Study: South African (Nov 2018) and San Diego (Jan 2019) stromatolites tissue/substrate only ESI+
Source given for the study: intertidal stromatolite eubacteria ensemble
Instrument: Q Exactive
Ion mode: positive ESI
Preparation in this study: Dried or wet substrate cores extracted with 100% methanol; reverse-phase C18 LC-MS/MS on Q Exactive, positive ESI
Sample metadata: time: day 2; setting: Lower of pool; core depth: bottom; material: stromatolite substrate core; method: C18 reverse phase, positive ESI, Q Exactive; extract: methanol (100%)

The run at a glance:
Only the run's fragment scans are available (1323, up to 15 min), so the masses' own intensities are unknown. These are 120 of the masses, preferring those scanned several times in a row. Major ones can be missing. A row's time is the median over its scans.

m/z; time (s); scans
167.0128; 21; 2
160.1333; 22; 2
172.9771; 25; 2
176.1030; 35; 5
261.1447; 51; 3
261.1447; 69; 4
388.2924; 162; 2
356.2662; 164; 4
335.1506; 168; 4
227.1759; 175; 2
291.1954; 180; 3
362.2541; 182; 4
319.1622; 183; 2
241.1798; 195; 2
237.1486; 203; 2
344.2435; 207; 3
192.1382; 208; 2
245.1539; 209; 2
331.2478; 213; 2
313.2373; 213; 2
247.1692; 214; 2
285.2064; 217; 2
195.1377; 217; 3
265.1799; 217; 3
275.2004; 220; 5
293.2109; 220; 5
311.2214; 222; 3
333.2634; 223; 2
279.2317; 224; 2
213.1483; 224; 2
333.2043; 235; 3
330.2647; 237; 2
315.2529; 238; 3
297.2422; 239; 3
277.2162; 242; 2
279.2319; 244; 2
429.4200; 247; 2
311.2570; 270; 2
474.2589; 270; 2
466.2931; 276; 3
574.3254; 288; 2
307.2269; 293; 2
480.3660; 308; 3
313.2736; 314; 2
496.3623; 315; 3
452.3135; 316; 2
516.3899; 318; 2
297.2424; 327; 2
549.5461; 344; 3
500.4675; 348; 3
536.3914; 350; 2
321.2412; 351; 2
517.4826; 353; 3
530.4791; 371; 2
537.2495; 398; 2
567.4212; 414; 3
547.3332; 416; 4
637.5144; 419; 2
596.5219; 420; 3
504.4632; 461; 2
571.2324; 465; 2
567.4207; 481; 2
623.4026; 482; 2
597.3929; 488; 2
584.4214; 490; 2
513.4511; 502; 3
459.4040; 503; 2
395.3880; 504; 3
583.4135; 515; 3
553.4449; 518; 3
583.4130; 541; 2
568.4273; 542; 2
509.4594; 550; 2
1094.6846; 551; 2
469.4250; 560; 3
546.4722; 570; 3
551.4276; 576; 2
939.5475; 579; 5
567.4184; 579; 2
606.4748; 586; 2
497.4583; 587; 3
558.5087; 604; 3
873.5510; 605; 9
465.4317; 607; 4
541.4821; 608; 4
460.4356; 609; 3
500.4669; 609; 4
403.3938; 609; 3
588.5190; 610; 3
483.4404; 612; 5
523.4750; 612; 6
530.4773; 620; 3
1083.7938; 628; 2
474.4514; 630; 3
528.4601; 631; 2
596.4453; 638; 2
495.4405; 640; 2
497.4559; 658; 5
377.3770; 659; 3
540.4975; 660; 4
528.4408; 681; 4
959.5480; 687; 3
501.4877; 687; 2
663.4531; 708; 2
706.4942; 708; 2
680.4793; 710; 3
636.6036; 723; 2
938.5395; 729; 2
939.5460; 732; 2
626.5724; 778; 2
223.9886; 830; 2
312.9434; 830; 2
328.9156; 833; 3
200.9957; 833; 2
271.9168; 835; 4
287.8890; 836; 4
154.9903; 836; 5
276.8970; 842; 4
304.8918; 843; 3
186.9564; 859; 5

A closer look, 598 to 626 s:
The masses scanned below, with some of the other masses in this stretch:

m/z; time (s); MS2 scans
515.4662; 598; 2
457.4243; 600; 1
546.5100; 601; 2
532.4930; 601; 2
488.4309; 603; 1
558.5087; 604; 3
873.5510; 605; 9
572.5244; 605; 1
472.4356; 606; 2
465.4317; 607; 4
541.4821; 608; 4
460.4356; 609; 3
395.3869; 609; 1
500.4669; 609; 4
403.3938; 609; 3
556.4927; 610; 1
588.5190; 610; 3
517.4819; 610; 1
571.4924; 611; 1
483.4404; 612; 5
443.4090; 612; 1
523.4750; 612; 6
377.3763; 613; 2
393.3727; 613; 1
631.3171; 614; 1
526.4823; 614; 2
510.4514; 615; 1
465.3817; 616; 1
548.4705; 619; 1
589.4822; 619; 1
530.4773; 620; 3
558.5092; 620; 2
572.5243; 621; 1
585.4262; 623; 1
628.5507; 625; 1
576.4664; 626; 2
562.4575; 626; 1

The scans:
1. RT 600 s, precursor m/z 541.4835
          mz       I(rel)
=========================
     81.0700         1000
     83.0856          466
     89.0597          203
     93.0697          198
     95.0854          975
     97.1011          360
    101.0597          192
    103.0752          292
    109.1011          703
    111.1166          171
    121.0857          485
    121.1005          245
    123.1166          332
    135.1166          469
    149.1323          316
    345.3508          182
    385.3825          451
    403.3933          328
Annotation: Tentative composition C33H65O5+. This ion alone may not settle the call. Estimated probability 0.73.
Peaks:
149.1323: C11H17+
135.1166: C10H15+
123.1166: C9H15+
111.1166: C8H15+
109.1011: C8H13+
103.0752: C5H11O2+
101.0597: C5H9O2+
97.1011: C7H13+
95.0854: C7H11+
93.0697: C7H9+
83.0856: C6H11+
81.0700: C6H9+

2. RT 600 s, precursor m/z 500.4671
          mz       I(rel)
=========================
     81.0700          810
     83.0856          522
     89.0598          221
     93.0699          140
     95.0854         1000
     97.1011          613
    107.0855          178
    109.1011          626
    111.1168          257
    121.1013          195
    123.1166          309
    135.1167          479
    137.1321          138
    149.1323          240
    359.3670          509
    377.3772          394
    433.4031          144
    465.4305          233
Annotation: Ion C30H62NO4+, likely [M+NH4]+ of C30H58O4; structure open. Estimated probability 0.99. Likely class: Glycerolipids.
Peaks:
465.4305: C30H57O3+ loss of H2O + NH3
433.4031: C29H53O2+
149.1323: C11H17+
137.1321: C10H17+
135.1167: C10H15+
123.1166: C9H15+
111.1168: C8H15+
109.1011: C8H13+
107.0855: C8H11+
97.1011: C7H13+
95.0854: C7H11+
93.0699: C7H9+
83.0856: C6H11+
81.0700: C6H9+

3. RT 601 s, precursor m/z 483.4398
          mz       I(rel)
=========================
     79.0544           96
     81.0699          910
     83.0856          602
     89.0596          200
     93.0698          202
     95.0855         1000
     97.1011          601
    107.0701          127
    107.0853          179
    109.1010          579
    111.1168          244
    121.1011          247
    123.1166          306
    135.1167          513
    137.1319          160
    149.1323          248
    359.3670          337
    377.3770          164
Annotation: Elutes with scan 2, and together they fit one molecule, C30H58O4, as [M+NH4]+ there and [M+H]+ here. That would make the ion C30H59O4+.
Peaks:
377.3770: C26H49O+ loss of C4H10O3
149.1323: C11H17+
137.1319: C10H17+
135.1167: C10H15+
123.1166: C9H15+
111.1168: C8H15+
109.1010: C8H13+
107.0853: C8H11+
107.0701: C4H11O3+
97.1011: C7H13+
95.0855: C7H11+
93.0698: C7H9+
83.0856: C6H11+
81.0699: C6H9+
79.0544: C6H7+

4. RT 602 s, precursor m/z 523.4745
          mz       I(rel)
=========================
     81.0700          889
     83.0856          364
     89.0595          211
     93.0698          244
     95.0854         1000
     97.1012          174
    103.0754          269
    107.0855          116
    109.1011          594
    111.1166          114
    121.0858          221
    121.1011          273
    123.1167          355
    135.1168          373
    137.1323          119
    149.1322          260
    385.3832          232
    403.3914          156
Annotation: Tentative composition C33H63O4+. Estimated probability 0.74.
Peaks:
149.1322: C11H17+
137.1323: C10H17+
135.1168: C10H15+
123.1167: C9H15+
111.1166: C8H15+
109.1011: C8H13+
107.0855: C8H11+
103.0754: C5H11O2+
97.1012: C7H13+
95.0854: C7H11+
93.0698: C7H9+
83.0856: C6H11+
81.0700: C6H9+

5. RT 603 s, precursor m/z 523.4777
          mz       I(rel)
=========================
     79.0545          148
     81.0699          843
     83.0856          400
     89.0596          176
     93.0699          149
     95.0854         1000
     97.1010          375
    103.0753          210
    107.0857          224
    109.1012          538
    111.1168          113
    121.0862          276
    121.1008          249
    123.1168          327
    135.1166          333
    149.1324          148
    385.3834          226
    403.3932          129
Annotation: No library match. No formula scored well. Low-mass fragments fit 149.1324 C11H17+, 135.1166 C10H15+, 123.1168 C9H15+, 111.1168 C8H15+, 109.1012 C8H13+, 107.0857 C8H11+, 103.0753 C5H11O2+, 97.1010 C7H13+, 95.0854 C7H11+, 93.0699 C7H9+, 89.0596 C4H9O2+, 83.0856 C6H11+, 81.0699 C6H9+, 79.0545 C6H7+.

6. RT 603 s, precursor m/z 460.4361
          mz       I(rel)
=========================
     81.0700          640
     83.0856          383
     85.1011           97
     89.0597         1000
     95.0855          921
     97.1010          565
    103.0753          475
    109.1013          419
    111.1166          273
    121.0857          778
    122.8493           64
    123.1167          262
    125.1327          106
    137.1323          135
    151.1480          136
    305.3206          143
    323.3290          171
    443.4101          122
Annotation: The ion is C27H58NO4+. Estimated probability 0.98.
Peaks:
443.4101: C27H55O4+ loss of NH3
151.1480: C11H19+
137.1323: C10H17+
125.1327: C9H17+
123.1167: C9H15+
111.1166: C8H15+
109.1013: C8H13+
103.0753: C5H11O2+
97.1010: C7H13+
95.0855: C7H11+
85.1011: C6H13+
83.0856: C6H11+
81.0700: C6H9+

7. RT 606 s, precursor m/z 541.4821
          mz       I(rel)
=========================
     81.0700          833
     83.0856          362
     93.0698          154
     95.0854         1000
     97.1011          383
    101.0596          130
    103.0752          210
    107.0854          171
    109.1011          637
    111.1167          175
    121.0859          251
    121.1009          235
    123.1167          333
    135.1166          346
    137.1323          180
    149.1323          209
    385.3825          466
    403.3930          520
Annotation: Tentative composition C33H65O5+. This ion alone may not settle the call. Estimated probability 0.87.
Peaks:
149.1323: C11H17+
137.1323: C10H17+
135.1166: C10H15+
123.1167: C9H15+
111.1167: C8H15+
109.1011: C8H13+
107.0854: C8H11+
103.0752: C5H11O2+
101.0596: C5H9O2+
97.1011: C7H13+
95.0854: C7H11+
93.0698: C7H9+
83.0856: C6H11+
81.0700: C6H9+

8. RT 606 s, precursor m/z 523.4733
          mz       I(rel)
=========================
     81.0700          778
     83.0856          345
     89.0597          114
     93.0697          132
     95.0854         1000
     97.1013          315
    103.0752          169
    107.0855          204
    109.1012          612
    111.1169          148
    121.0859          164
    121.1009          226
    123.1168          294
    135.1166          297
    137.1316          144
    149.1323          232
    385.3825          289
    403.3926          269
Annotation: Tentative composition C33H63O4+. Estimated probability 0.74.
Peaks:
403.3926: C28H51O+ loss of C5H12O3
149.1323: C11H17+
137.1316: C10H17+
135.1166: C10H15+
123.1168: C9H15+
111.1169: C8H15+
109.1012: C8H13+
107.0855: C8H11+
103.0752: C5H11O2+
97.1013: C7H13+
95.0854: C7H11+
93.0697: C7H9+
83.0856: C6H11+
81.0700: C6H9+

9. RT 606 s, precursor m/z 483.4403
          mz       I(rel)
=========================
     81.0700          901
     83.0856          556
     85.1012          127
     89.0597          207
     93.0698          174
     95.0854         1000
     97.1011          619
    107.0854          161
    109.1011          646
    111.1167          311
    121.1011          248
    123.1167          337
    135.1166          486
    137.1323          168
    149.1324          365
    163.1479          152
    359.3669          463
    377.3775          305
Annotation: Elutes with scan 2, and the two masses fit one molecule, C30H58O4, as [M+NH4]+ there and [M+H]+ here. So this ion is probably C30H59O4+.
Peaks:
377.3775: C26H49O+ loss of C4H10O3
163.1479: C12H19+
149.1324: C11H17+
137.1323: C10H17+
135.1166: C10H15+
123.1167: C9H15+
111.1167: C8H15+
109.1011: C8H13+
107.0854: C8H11+
97.1011: C7H13+
95.0854: C7H11+
93.0698: C7H9+
85.1012: C6H13+
83.0856: C6H11+
81.0700: C6H9+

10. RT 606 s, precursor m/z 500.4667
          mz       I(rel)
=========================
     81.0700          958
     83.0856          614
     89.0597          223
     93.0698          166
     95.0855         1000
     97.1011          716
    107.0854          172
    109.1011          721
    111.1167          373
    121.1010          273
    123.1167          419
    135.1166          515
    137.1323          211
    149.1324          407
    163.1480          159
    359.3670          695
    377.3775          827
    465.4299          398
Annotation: Ion C30H62NO4+, likely [M+NH4]+ of C30H58O4; structure open. Estimated probability 0.99. Likely class: Glycerolipids.
Peaks:
465.4299: C30H57O3+ loss of H2O + NH3
163.1480: C12H19+
149.1324: C11H17+
137.1323: C10H17+
135.1166: C10H15+
123.1167: C9H15+
111.1167: C8H15+
109.1011: C8H13+
107.0854: C8H11+
97.1011: C7H13+
95.0855: C7H11+
93.0698: C7H9+
83.0856: C6H11+
81.0700: C6H9+

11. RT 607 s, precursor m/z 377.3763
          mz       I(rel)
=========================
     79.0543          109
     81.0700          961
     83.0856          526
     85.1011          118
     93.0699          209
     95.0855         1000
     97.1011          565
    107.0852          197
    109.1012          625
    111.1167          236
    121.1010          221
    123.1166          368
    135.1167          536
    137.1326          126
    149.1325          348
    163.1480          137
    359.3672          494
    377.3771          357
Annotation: Tentative composition C26H49O+. This ion alone may not settle the call. Estimated probability 0.56.
Peaks:
377.3771: precursor
359.3672: C26H47+ loss of H2O
163.1480: C12H19+
149.1325: C11H17+
137.1326: C10H17+
135.1167: C10H15+
123.1166: C9H15+
111.1167: C8H15+
109.1012: C8H13+
107.0852: C8H11+
97.1011: C7H13+
95.0855: C7H11+
93.0699: C7H9+
85.1011: C6H13+
83.0856: C6H11+
81.0700: C6H9+
79.0543: C6H7+

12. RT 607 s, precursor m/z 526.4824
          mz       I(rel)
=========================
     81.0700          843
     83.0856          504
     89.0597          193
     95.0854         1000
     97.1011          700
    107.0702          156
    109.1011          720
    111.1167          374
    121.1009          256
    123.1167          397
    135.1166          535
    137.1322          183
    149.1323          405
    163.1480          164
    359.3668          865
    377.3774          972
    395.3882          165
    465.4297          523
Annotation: The ion is C32H64NO4+. Estimated probability 0.99.
Peaks:
465.4297: C30H57O3+ loss of C2H7NO
395.3882: C26H51O2+ loss of C6H13NO2
377.3774: C26H49O+ loss of C6H15NO3
163.1480: C12H19+
149.1323: C11H17+
137.1322: C10H17+
135.1166: C10H15+
123.1167: C9H15+
111.1167: C8H15+
109.1011: C8H13+
107.0702: C4H11O3+
97.1011: C7H13+
95.0854: C7H11+
83.0856: C6H11+
81.0700: C6H9+

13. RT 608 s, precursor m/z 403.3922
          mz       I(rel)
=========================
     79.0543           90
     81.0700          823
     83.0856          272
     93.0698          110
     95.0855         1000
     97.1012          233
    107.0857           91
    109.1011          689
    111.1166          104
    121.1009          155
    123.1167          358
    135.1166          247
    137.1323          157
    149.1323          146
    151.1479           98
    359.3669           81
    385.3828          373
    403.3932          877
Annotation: The ion is C28H51O+. Estimated probability 1.00.
Peaks:
403.3932: precursor
385.3828: C28H49+ loss of H2O
359.3669: C26H47+ loss of C2H4O
151.1479: C11H19+
149.1323: C11H17+
137.1323: C10H17+
135.1166: C10H15+
123.1167: C9H15+
111.1166: C8H15+
109.1011: C8H13+
107.0857: C8H11+
97.1012: C7H13+
95.0855: C7H11+
93.0698: C7H9+
83.0856: C6H11+
81.0700: C6H9+
79.0543: C6H7+

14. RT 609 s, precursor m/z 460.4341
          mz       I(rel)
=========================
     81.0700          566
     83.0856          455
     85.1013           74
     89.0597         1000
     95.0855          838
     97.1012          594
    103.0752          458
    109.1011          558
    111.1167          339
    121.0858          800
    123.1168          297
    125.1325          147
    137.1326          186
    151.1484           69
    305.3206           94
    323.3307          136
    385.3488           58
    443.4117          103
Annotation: Ion C27H58NO4+, likely [M+NH4]+ of C27H54O4; structure open. Estimated probability 0.96.
Peaks:
151.1484: C11H19+
137.1326: C10H17+
125.1325: C9H17+
123.1168: C9H15+
111.1167: C8H15+
109.1011: C8H13+
103.0752: C5H11O2+
97.1012: C7H13+
95.0855: C7H11+
85.1013: C6H13+
83.0856: C6H11+
81.0700: C6H9+

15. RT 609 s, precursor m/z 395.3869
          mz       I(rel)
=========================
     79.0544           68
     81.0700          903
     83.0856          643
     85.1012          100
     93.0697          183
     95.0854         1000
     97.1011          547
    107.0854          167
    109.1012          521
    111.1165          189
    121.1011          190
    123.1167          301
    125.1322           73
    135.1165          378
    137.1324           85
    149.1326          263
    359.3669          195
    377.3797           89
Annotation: The ion is C26H51O2+. Estimated probability 0.99.
Peaks:
359.3669: C26H47+ loss of 2 H2O
149.1326: C11H17+
137.1324: C10H17+
135.1165: C10H15+
125.1322: C9H17+
123.1167: C9H15+
111.1165: C8H15+
109.1012: C8H13+
107.0854: C8H11+
97.1011: C7H13+
95.0854: C7H11+
93.0697: C7H9+
85.1012: C6H13+
83.0856: C6H11+
81.0700: C6H9+
79.0544: C6H7+

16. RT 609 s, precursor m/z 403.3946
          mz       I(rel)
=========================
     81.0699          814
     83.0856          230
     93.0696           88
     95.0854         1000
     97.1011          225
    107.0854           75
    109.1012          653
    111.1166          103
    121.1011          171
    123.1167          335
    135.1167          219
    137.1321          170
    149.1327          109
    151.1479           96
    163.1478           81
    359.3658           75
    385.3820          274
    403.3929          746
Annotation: The ion is C28H51O+. Estimated probability 1.00.
Peaks:
403.3929: precursor
385.3820: C28H49+ loss of H2O
359.3658: C26H47+ loss of C2H4O
163.1478: C12H19+
151.1479: C11H19+
149.1327: C11H17+
137.1321: C10H17+
135.1167: C10H15+
123.1167: C9H15+
111.1166: C8H15+
109.1012: C8H13+
107.0854: C8H11+
97.1011: C7H13+
95.0854: C7H11+
93.0696: C7H9+
83.0856: C6H11+
81.0699: C6H9+

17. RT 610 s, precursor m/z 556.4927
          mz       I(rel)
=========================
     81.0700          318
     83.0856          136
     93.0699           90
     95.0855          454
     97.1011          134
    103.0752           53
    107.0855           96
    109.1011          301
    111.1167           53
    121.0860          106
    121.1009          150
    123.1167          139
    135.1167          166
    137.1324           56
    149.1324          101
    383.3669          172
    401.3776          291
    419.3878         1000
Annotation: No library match. Ranked ion formulas (unconfirmed): C33H66NO5+, score 0.32. Low-mass fragments fit 149.1324 C11H17+, 137.1324 C10H17+, 135.1167 C10H15+, 123.1167 C9H15+, 111.1167 C8H15+, 109.1011 C8H13+, 107.0855 C8H11+, 103.0752 C5H11O2+, 97.1011 C7H13+, 95.0855 C7H11+, 93.0699 C7H9+, 83.0856 C6H11+, 81.0700 C6H9+.

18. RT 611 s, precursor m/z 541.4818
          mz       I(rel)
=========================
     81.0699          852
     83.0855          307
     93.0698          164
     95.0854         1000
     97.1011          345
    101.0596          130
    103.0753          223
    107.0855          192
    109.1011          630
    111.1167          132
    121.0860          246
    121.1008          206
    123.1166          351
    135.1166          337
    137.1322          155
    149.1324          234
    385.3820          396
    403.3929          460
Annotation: Tentative composition C33H65O5+. This ion alone may not settle the call. Estimated probability 0.86.
Peaks:
149.1324: C11H17+
137.1322: C10H17+
135.1166: C10H15+
123.1166: C9H15+
111.1167: C8H15+
109.1011: C8H13+
107.0855: C8H11+
103.0753: C5H11O2+
101.0596: C5H9O2+
97.1011: C7H13+
95.0854: C7H11+
93.0698: C7H9+
83.0855: C6H11+
81.0699: C6H9+

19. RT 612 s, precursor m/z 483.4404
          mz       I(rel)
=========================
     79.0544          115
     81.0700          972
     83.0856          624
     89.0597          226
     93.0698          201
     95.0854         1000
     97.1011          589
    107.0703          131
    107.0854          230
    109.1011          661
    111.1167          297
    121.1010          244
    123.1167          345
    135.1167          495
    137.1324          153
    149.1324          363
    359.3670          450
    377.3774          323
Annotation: Elutes with scan 2, and together they fit one molecule, C30H58O4, as [M+NH4]+ there and [M+H]+ here. The ion is then C30H59O4+.
Peaks:
377.3774: C26H49O+ loss of C4H10O3
149.1324: C11H17+
137.1324: C10H17+
135.1167: C10H15+
123.1167: C9H15+
111.1167: C8H15+
109.1011: C8H13+
107.0854: C8H11+
107.0703: C4H11O3+
97.1011: C7H13+
95.0854: C7H11+
93.0698: C7H9+
83.0856: C6H11+
81.0700: C6H9+
79.0544: C6H7+

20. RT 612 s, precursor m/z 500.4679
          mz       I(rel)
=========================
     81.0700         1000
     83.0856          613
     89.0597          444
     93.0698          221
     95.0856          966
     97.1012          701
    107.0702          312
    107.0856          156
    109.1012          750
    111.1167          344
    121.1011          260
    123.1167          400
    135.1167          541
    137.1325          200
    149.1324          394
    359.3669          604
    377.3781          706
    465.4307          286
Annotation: Ion C30H62NO4+, likely [M+NH4]+ of C30H58O4; structure open. Estimated probability 0.99. Likely class: Glycerolipids.
Peaks:
465.4307: C30H57O3+ loss of H2O + NH3
149.1324: C11H17+
137.1325: C10H17+
135.1167: C10H15+
123.1167: C9H15+
111.1167: C8H15+
109.1012: C8H13+
107.0856: C8H11+
107.0702: C4H11O3+
97.1012: C7H13+
95.0856: C7H11+
93.0698: C7H9+
83.0856: C6H11+
81.0700: C6H9+

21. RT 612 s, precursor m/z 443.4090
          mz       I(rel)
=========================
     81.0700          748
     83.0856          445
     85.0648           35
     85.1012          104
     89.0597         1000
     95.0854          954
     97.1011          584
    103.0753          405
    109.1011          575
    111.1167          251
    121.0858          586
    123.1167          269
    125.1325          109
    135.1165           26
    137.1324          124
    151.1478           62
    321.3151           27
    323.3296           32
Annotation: Elutes with scan 14, and the two masses fit one molecule, C27H54O4, as [M+NH4]+ there and [M+H]+ here. The ion is then C27H55O4+.
Peaks:
151.1478: C11H19+
137.1324: C10H17+
125.1325: C9H17+
123.1167: C9H15+
111.1167: C8H15+
109.1011: C8H13+
103.0753: C5H11O2+
97.1011: C7H13+
95.0854: C7H11+
85.1012: C6H13+
83.0856: C6H11+
81.0700: C6H9+

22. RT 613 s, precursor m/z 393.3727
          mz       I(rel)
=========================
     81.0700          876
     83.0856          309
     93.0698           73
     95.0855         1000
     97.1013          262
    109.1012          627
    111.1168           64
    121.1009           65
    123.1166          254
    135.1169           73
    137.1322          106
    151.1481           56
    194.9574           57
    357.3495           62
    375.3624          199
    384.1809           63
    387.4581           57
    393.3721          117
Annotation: The ion is C26H49O2+. Estimated probability 0.98.
Peaks:
393.3721: precursor
375.3624: C26H47O+ loss of H2O
151.1481: C11H19+
137.1322: C10H17+
135.1169: C10H15+
123.1166: C9H15+
111.1168: C8H15+
109.1012: C8H13+
97.1013: C7H13+
95.0855: C7H11+
93.0698: C7H9+
83.0856: C6H11+
81.0700: C6H9+

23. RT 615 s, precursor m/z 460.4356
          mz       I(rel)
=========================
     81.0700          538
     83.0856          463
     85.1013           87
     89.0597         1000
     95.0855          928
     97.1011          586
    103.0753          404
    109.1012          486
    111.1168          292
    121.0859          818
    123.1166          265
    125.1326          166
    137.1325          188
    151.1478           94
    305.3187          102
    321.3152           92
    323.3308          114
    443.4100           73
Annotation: Ion C27H58NO4+, likely [M+NH4]+ of C27H54O4; structure open. Estimated probability 0.96.
Peaks:
443.4100: C27H55O4+ loss of NH3
151.1478: C11H19+
137.1325: C10H17+
125.1326: C9H17+
123.1166: C9H15+
111.1168: C8H15+
109.1012: C8H13+
103.0753: C5H11O2+
97.1011: C7H13+
95.0855: C7H11+
85.1013: C6H13+
83.0856: C6H11+
81.0700: C6H9+

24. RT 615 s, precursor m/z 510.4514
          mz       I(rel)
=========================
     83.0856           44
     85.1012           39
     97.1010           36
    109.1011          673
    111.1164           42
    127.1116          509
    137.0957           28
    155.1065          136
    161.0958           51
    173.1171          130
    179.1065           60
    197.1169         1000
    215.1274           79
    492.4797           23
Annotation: Level 4: C31H60NO4+.
Peaks:
215.1274: C11H19O4+
197.1169: C11H17O3+
179.1065: C11H15O2+
173.1171: C9H17O3+
161.0958: C11H13O+
155.1065: C9H15O2+
127.1116: C8H15O+
111.1164: C8H15+
109.1011: C8H13+
83.0856: C6H11+

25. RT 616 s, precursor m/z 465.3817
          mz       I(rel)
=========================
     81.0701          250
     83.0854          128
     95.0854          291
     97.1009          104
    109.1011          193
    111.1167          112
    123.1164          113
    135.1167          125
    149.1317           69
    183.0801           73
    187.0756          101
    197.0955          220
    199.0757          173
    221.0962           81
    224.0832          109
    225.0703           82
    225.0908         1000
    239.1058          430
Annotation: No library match. No formula scored well. Low-mass fragments fit 135.1167 C10H15+, 123.1164 C9H15+, 111.1167 C8H15+, 109.1011 C8H13+, 97.1009 C7H13+, 95.0854 C7H11+, 83.0854 C6H11+, 81.0701 C6H9+.

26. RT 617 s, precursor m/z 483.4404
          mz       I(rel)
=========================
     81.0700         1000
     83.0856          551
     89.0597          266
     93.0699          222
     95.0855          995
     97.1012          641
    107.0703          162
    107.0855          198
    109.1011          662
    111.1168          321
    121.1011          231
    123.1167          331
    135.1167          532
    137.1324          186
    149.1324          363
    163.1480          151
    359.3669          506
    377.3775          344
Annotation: This mass peaks at the same time as that of scan 2, and together they fit one molecule, C30H58O4, as [M+NH4]+ there and [M+H]+ here. So this ion is probably C30H59O4+.
Peaks:
377.3775: C26H49O+ loss of C4H10O3
163.1480: C12H19+
149.1324: C11H17+
137.1324: C10H17+
135.1167: C10H15+
123.1167: C9H15+
111.1168: C8H15+
109.1011: C8H13+
107.0855: C8H11+
107.0703: C4H11O3+
97.1012: C7H13+
95.0855: C7H11+
93.0699: C7H9+
83.0856: C6H11+
81.0700: C6H9+

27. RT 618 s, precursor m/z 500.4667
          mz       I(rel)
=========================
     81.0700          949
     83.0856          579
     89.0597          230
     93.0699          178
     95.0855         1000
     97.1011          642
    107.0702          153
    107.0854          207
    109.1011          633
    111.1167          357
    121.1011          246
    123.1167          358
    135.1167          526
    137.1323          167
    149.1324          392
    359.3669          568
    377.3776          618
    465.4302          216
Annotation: Ion C30H62NO4+, likely [M+NH4]+ of C30H58O4; structure open. Estimated probability 0.99. Likely class: Glycerolipids.
Peaks:
465.4302: C30H57O3+ loss of H2O + NH3
149.1324: C11H17+
137.1323: C10H17+
135.1167: C10H15+
123.1167: C9H15+
111.1167: C8H15+
109.1011: C8H13+
107.0854: C8H11+
107.0702: C4H11O3+
97.1011: C7H13+
95.0855: C7H11+
93.0699: C7H9+
83.0856: C6H11+
81.0700: C6H9+

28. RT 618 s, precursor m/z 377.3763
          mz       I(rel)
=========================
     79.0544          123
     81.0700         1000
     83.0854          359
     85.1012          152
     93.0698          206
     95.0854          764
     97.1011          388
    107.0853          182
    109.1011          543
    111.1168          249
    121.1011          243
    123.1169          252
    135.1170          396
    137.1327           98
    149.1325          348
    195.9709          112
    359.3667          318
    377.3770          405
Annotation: Formula only (level 4): ion C26H49O+; adduct uncertain.
Peaks:
377.3770: precursor
359.3667: C26H47+ loss of H2O
149.1325: C11H17+
137.1327: C10H17+
135.1170: C10H15+
123.1169: C9H15+
111.1168: C8H15+
109.1011: C8H13+
107.0853: C8H11+
97.1011: C7H13+
95.0854: C7H11+
93.0698: C7H9+
85.1012: C6H13+
83.0854: C6H11+
81.0700: C6H9+
79.0544: C6H7+

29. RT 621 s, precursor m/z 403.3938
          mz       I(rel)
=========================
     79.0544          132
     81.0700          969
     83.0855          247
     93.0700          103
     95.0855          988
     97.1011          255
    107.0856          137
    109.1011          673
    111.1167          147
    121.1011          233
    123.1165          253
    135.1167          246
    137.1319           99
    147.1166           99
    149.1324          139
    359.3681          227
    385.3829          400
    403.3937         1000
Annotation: The ion is C28H51O+. Estimated probability 1.00.
Peaks:
403.3937: precursor
385.3829: C28H49+ loss of H2O
359.3681: C26H47+ loss of C2H4O
149.1324: C11H17+
147.1166: C11H15+
137.1319: C10H17+
135.1167: C10H15+
123.1165: C9H15+
111.1167: C8H15+
109.1011: C8H13+
107.0856: C8H11+
97.1011: C7H13+
95.0855: C7H11+
93.0700: C7H9+
83.0855: C6H11+
81.0700: C6H9+
79.0544: C6H7+

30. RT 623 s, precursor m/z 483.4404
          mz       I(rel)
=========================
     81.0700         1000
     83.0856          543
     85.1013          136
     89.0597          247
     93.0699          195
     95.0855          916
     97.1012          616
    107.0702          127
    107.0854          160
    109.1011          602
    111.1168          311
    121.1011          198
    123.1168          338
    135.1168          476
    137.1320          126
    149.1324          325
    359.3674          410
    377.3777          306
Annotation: This mass peaks at the same time as that of scan 2, and the two masses fit one molecule, C30H58O4, as [M+NH4]+ there and [M+H]+ here. That would make the ion C30H59O4+.
Peaks:
377.3777: C26H49O+ loss of C4H10O3
149.1324: C11H17+
137.1320: C10H17+
135.1168: C10H15+
123.1168: C9H15+
111.1168: C8H15+
109.1011: C8H13+
107.0854: C8H11+
107.0702: C4H11O3+
97.1012: C7H13+
95.0855: C7H11+
93.0699: C7H9+
85.1013: C6H13+
83.0856: C6H11+
81.0700: C6H9+

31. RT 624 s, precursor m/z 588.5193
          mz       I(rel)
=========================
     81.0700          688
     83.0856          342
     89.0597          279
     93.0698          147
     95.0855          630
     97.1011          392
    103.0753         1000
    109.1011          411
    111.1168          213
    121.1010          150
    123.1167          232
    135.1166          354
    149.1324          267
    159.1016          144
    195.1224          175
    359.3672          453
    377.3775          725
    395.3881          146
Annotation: Ion C34H70NO6+, likely [M+NH4]+ of C34H66O6; structure open. Estimated probability 0.85. Likely class: Glycerolipids.
Peaks:
395.3881: C26H51O2+ loss of C8H19NO4
195.1224: C8H19O5+
159.1016: C8H15O3+
149.1324: C11H17+
135.1166: C10H15+
123.1167: C9H15+
111.1168: C8H15+
109.1011: C8H13+
103.0753: C5H11O2+
97.1011: C7H13+
95.0855: C7H11+
93.0698: C7H9+
83.0856: C6H11+
81.0700: C6H9+

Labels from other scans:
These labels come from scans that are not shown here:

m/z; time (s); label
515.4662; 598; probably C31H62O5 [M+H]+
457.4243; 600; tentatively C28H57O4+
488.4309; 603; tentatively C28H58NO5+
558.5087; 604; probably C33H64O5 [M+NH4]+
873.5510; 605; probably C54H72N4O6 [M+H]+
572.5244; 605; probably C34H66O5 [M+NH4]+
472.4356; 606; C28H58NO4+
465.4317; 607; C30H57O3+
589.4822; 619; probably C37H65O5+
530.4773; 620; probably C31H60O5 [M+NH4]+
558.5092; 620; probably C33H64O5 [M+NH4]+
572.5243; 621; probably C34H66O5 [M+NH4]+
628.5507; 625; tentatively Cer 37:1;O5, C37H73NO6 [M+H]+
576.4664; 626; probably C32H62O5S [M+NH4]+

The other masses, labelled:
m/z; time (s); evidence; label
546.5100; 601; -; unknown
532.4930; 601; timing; probably [M+NH4]+ of the molecule that gives 515.4662 (C31H62O5)
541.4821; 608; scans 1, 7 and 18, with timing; probably [M+H]+ of the molecule that gives 558.5087 (C33H64O5)
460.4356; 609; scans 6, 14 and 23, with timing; probably [M+NH4]+ of the molecule that gives 443.4090 (C27H54O4)
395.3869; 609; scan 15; C26H51O2+
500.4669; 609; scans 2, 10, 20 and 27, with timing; probably [M+NH4]+ of the molecule that gives 483.4404 (C30H58O4)
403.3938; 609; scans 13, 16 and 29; C28H51O+
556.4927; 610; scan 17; unknown
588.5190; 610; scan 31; probably C34H66O6 [M+NH4]+
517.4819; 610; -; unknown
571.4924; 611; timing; probably [M+H]+ of the molecule that gives 588.5190 (C34H66O6)
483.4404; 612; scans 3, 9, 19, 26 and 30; probably C30H58O4 [M+H]+
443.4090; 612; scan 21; probably C27H54O4 [M+H]+
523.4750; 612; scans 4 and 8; tentatively C33H63O4+
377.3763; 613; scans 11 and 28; tentatively C26H49O+
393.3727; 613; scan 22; C26H49O2+
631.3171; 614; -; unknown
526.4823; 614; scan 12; C32H64NO4+
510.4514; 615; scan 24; C31H60NO4+
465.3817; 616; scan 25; unknown
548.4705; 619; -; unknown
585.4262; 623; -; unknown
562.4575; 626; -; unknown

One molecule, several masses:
- At 598 s, 2 masses probably come from one molecule, C31H62O5: 515.4662 [M+H]+ and 532.4930 [M+NH4]+.
- At 604 s, 2 masses probably come from one molecule, C33H64O5: 558.5087 [M+NH4]+ and 541.4821 [M+H]+.
- At 610 s, 2 masses probably come from one molecule, C34H66O6: 588.5190 [M+NH4]+ and 571.4924 [M+H]+.
- At 612 s, 2 masses probably come from one molecule, C30H58O4: 483.4404 [M+H]+ and 500.4669 [M+NH4]+.
- At 612 s, 2 masses probably come from one molecule, C27H54O4: 443.4090 [M+H]+ and 460.4356 [M+NH4]+.